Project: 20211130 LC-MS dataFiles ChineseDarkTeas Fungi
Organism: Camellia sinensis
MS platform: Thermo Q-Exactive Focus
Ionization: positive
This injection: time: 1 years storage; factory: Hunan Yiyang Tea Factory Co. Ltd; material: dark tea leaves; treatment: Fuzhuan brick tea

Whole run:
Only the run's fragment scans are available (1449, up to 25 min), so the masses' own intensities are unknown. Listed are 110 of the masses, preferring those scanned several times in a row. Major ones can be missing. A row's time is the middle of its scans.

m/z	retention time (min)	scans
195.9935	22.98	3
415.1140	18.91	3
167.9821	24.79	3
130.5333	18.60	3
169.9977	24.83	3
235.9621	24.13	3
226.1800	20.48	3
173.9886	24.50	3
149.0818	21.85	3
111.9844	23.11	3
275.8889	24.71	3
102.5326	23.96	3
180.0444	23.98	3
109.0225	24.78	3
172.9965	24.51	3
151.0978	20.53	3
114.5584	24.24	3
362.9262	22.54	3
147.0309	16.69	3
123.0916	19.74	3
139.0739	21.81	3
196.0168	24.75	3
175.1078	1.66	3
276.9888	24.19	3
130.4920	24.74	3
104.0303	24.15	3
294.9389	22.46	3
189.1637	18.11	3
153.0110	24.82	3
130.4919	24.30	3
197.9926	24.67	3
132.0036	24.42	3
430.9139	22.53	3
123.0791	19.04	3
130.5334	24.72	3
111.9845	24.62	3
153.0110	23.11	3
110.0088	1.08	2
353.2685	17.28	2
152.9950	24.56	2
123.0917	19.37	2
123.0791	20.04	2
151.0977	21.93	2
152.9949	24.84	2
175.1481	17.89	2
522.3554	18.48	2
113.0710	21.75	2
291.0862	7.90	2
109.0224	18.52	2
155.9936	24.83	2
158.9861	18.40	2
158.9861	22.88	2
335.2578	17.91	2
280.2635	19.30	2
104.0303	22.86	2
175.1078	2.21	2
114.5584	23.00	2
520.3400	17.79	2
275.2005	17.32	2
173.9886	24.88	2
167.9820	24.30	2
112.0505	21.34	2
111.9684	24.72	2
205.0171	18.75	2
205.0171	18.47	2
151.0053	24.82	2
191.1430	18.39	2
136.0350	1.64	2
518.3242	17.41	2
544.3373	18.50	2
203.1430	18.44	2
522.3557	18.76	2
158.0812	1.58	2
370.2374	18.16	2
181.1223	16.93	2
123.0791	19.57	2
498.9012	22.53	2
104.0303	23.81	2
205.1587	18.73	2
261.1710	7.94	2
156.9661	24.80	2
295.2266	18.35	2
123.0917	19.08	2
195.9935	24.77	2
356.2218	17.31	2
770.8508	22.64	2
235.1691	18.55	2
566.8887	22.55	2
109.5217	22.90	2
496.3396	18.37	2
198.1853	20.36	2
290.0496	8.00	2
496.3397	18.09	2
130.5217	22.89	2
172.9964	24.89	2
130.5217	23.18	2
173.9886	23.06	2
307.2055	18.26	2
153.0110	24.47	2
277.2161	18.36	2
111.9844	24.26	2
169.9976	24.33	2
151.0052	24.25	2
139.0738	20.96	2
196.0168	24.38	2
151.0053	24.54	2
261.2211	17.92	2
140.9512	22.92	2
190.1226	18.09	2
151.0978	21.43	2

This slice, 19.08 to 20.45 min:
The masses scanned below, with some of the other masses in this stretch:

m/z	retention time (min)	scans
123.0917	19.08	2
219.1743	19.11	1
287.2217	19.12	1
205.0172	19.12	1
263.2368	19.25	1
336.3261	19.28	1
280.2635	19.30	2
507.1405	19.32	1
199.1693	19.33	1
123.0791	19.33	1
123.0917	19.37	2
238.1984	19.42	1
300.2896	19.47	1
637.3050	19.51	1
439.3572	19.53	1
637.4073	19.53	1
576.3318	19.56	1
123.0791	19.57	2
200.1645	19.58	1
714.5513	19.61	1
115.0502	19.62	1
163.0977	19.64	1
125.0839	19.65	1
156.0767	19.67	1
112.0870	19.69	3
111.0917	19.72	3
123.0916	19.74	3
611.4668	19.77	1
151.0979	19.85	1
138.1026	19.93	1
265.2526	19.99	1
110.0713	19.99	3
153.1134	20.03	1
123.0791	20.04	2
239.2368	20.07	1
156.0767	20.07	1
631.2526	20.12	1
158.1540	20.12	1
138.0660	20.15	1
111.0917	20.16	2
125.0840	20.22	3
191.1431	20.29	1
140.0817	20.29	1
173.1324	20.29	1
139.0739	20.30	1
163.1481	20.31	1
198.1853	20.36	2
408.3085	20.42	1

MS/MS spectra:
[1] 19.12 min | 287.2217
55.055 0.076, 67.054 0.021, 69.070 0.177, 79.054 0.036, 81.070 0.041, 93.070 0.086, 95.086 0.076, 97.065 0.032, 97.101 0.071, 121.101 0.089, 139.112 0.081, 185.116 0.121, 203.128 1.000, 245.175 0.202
Ion C16H31O4+, likely [M+H]+ of C16H30O4; structure open. (p = 0.98). Class: Fatty Acyls.
Annotated peaks: 245.175: C13H25O4+; 203.128: C10H19O4+; 139.112: C9H15O+; 121.101: C9H13+; 97.101: C7H13+; 95.086: C7H11+; 93.070: C7H9+; 81.070: C6H9+; 69.070: C5H9+; 55.055: C4H7+

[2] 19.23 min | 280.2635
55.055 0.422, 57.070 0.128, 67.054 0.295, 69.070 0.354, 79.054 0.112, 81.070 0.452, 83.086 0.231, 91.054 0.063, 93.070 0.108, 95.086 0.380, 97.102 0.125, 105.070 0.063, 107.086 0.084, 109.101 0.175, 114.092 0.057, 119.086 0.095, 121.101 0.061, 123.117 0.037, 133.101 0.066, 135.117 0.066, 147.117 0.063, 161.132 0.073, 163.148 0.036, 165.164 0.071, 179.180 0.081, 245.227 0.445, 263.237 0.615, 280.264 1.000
The ion is C18H34NO+. (p = 1.00). Class: Fatty Acyls.
Annotated peaks: 280.264: precursor; 263.237: C18H31O+; 245.227: C18H29+; 179.180: C13H23+; 165.164: C12H21+; 163.148: C12H19+; 147.117: C11H15+; 135.117: C10H15+; 133.101: C10H13+; 123.117: C9H15+; 121.101: C9H13+; 119.086: C9H11+; 114.092: C6H12NO+; 109.101: C8H13+; 107.086: C8H11+; 105.070: C8H9+; 97.102: C7H13+; 95.086: C7H11+; 93.070: C7H9+; 91.054: C7H7+; 83.086: C6H11+; 81.070: C6H9+; 79.054: C6H7+; 69.070: C5H9+; 67.054: C5H7+; 57.070: C4H9+; 55.055: C4H7+

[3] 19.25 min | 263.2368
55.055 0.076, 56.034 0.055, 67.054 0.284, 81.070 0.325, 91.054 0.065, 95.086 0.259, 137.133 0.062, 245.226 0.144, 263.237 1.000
The ion is C18H31O+. (p = 1.00).
Annotated peaks: 263.237: precursor; 245.226: C18H29+; 137.133: C10H17+; 95.086: C7H11+; 91.054: C7H7+; 81.070: C6H9+; 67.054: C5H7+; 55.055: C4H7+

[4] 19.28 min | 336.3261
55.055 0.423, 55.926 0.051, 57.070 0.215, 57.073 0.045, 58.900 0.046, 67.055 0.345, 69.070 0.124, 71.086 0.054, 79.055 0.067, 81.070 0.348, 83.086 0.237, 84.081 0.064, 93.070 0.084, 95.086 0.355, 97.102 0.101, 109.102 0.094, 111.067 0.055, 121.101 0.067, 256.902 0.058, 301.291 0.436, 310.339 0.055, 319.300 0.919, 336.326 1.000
The ion is C22H42NO+. (p = 0.99).
Annotated peaks: 336.326: precursor; 319.300: C22H39O+; 121.101: C9H13+; 109.102: C8H13+; 97.102: C7H13+; 95.086: C7H11+; 93.070: C7H9+; 84.081: C5H10N+; 83.086: C6H11+; 81.070: C6H9+; 79.055: C6H7+; 71.086: C5H11+; 69.070: C5H9+; 67.055: C5H7+; 57.070: C4H9+; 55.055: C4H7+

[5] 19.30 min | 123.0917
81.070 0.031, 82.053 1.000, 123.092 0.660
The ion is C7H11N2+. (p = 1.00)

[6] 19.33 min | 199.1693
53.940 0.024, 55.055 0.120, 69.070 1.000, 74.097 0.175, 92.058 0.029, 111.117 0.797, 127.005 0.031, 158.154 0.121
The ion is C12H23O2+. (p = 1.00).
Possible structures for C12H24O3 [M+H-H2O]+ (probability): CC(C)C(=O)OCC(C)(C)C(O)C(C)C (0.16); none of these (0.84)
Annotated peaks: 111.117: C8H15+; 69.070: C5H9+; 55.055: C4H7+

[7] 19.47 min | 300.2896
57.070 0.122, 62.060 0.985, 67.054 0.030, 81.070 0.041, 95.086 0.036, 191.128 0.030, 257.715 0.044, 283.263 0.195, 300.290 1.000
Putatively Palmitoylethanolamide (C18H37NO2, [M+H]+): CCCCCCCCCCCCCCCC(=O)NCCO Lipid shorthand: NAE 16:0. Chain isomers are possible. Class: Organic acids and derivatives > Carboximidic acids and derivatives.
Annotated peaks: 300.290: precursor; 283.263: C18H35O2+; 95.086: C7H11+; 81.070: C6H9+; 67.054: C5H7+; 62.060: C2H8NO+; 57.070: C4H9+

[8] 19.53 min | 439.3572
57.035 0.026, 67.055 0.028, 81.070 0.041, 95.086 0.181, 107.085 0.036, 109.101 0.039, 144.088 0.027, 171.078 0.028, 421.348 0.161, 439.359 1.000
The ion is C30H47O2+. (p = 1.00).
Annotated peaks: 439.359: precursor; 421.348: C30H45O+; 109.101: C8H13+; 107.085: C8H11+; 95.086: C7H11+; 81.070: C6H9+; 67.055: C5H7+

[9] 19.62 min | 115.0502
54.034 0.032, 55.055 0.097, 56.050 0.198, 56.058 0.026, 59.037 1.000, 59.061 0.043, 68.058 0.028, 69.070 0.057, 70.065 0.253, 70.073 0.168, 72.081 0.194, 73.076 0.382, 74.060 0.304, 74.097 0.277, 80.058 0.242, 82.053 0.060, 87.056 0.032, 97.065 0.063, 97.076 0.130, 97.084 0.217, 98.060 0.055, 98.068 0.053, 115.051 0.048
Tentative composition C4H7N2O2+.

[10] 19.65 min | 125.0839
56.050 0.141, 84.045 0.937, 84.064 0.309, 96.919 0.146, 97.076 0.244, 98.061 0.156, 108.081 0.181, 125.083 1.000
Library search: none. No confident formula. Small ions: 108.081 C7H10N+, 97.076 C5H9N2+, 84.045 C4H6NO+, 56.050 C3H6N+.

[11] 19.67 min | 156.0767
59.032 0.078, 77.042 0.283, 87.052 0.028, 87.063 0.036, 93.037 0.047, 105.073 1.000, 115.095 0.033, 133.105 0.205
Tentative composition C6H10N3O2+. Some main peaks are unassigned, so the spectrum may be mixed.

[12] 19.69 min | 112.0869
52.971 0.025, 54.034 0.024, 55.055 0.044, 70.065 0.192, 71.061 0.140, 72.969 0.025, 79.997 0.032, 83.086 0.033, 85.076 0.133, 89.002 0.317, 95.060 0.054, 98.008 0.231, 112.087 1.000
The ion is C5H10N3+.

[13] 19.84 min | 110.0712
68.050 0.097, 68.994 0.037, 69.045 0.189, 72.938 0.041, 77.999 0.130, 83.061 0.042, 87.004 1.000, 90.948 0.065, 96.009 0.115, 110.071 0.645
Ion C5H8N3+, likely [M+H]+ of C5H7N3; structure open. Some main peaks are unassigned, so the spectrum may be mixed.

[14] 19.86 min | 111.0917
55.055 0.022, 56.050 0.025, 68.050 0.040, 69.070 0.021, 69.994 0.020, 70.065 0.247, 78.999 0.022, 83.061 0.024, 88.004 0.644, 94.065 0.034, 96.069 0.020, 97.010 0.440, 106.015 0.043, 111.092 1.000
The ion is C6H11N2+.

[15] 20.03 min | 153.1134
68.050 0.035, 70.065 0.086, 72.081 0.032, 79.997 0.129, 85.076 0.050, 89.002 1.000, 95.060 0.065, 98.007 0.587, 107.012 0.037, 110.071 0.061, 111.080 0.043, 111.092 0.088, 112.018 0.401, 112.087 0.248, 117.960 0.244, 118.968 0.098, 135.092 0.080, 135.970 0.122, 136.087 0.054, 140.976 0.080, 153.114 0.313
Tentative composition C7H13N4+. Some main peaks are unassigned, so the spectrum may be mixed.

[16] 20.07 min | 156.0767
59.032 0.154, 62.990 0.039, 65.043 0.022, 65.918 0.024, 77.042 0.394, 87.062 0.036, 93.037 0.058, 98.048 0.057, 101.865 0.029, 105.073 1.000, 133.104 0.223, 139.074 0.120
Tentative composition C6H10N3O2+. This scan alone may not settle the call. Some main peaks are unassigned, so the spectrum may be mixed.

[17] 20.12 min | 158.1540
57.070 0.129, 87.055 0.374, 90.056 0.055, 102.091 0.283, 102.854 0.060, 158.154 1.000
Ion C9H20NO+, likely [M+H]+ of C9H19NO; structure open.

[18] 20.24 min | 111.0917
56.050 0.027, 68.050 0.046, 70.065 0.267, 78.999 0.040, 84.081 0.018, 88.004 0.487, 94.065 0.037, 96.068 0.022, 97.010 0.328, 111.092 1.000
The ion is C6H11N2+.

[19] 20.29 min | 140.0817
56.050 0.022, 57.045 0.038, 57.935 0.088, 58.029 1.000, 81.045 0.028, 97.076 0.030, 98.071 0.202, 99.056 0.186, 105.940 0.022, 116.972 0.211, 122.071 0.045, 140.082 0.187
Ion C6H10N3O+, likely [M+H]+ of C6H9N3O; structure open. (p = 0.88).
Possible structures for C6H9N3O [M+H]+ (probability): 2-methoxy-4,6-dimethyl-1,3,5-triazine, COc1nc(C)nc(C)n1 (0.15); none of these (0.85)
Annotated peaks: 140.082: precursor; 122.071: C6H8N3+; 99.056: C4H7N2O+; 98.071: C4H8N3+; 58.029: C2H4NO+

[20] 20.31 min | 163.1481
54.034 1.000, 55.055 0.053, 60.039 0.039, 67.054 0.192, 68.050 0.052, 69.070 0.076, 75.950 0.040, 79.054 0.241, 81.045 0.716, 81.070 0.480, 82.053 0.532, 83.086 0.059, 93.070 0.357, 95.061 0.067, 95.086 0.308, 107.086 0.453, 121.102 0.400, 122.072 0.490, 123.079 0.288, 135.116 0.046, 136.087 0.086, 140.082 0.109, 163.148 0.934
The ion is C12H19+. This scan alone may not settle the call.

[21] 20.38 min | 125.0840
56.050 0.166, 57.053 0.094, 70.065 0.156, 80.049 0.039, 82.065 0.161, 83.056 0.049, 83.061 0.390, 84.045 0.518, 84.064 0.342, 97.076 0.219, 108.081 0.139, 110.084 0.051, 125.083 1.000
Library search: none. No confident formula. Small ions: 108.081 C7H10N+, 97.076 C5H9N2+, 84.045 C4H6NO+, 83.061 C4H7N2+, 82.065 C5H8N+, 80.049 C5H6N+, 70.065 C4H8N+, 56.050 C3H6N+.

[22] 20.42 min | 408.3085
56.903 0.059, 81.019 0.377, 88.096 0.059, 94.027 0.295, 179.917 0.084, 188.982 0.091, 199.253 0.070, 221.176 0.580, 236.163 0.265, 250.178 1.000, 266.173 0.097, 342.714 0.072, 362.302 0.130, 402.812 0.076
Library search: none. Candidate ion formulas, none certain: C22H43NNaO4+, score 0.13.

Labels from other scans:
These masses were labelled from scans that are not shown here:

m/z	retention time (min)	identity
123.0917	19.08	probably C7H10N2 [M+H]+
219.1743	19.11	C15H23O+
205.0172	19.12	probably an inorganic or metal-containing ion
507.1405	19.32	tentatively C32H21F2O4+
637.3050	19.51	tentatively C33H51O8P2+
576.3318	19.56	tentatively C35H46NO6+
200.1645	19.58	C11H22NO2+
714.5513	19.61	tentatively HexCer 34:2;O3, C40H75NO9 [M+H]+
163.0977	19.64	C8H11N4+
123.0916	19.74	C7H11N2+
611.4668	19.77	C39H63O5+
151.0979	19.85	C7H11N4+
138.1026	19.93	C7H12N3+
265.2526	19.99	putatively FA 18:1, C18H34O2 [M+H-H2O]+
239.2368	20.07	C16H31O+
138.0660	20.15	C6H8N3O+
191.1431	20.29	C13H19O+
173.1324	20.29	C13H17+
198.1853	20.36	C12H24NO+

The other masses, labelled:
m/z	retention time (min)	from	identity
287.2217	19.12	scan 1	probably C16H30O4 [M+H]+
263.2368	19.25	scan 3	C18H31O+
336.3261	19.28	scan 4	C22H42NO+
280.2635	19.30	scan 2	C18H34NO+
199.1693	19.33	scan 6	C12H23O2+
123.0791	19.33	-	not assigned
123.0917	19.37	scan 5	C7H11N2+
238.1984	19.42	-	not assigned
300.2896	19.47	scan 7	putatively Palmitoylethanolamide or an isomer, C18H37NO2 [M+H]+
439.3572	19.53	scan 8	C30H47O2+
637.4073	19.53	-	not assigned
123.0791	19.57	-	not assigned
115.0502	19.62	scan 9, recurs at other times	tentatively C4H7N2O2+ (perhaps background, or a peak's tail)
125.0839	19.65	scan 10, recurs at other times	not assigned (perhaps background, or a peak's tail)
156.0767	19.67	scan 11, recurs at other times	tentatively C6H10N3O2+ (the spectrum may be mixed) (perhaps background, or a peak's tail)
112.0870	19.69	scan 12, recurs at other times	probably C5H10N3+ (perhaps background, or a peak's tail)
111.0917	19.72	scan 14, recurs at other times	probably C6H11N2+ (perhaps background, or a peak's tail)
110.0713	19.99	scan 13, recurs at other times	probably C5H7N3 [M+H]+ (the spectrum may be mixed) (perhaps background, or a peak's tail)
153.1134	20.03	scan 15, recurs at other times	tentatively C7H13N4+ (the spectrum may be mixed) (perhaps background, or a peak's tail)
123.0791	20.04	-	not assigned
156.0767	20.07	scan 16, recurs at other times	tentatively C6H10N3O2+ (the spectrum may be mixed) (perhaps background, or a peak's tail)
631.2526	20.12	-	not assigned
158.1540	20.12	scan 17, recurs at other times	probably C9H19NO [M+H]+ (perhaps background, or a peak's tail)
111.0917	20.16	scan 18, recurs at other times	probably C6H11N2+ (perhaps background, or a peak's tail)
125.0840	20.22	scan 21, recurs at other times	not assigned (perhaps background, or a peak's tail)
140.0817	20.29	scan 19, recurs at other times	probably C6H9N3O [M+H]+ (perhaps background, or a peak's tail)
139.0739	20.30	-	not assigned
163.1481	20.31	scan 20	probably C12H19+
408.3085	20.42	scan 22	not assigned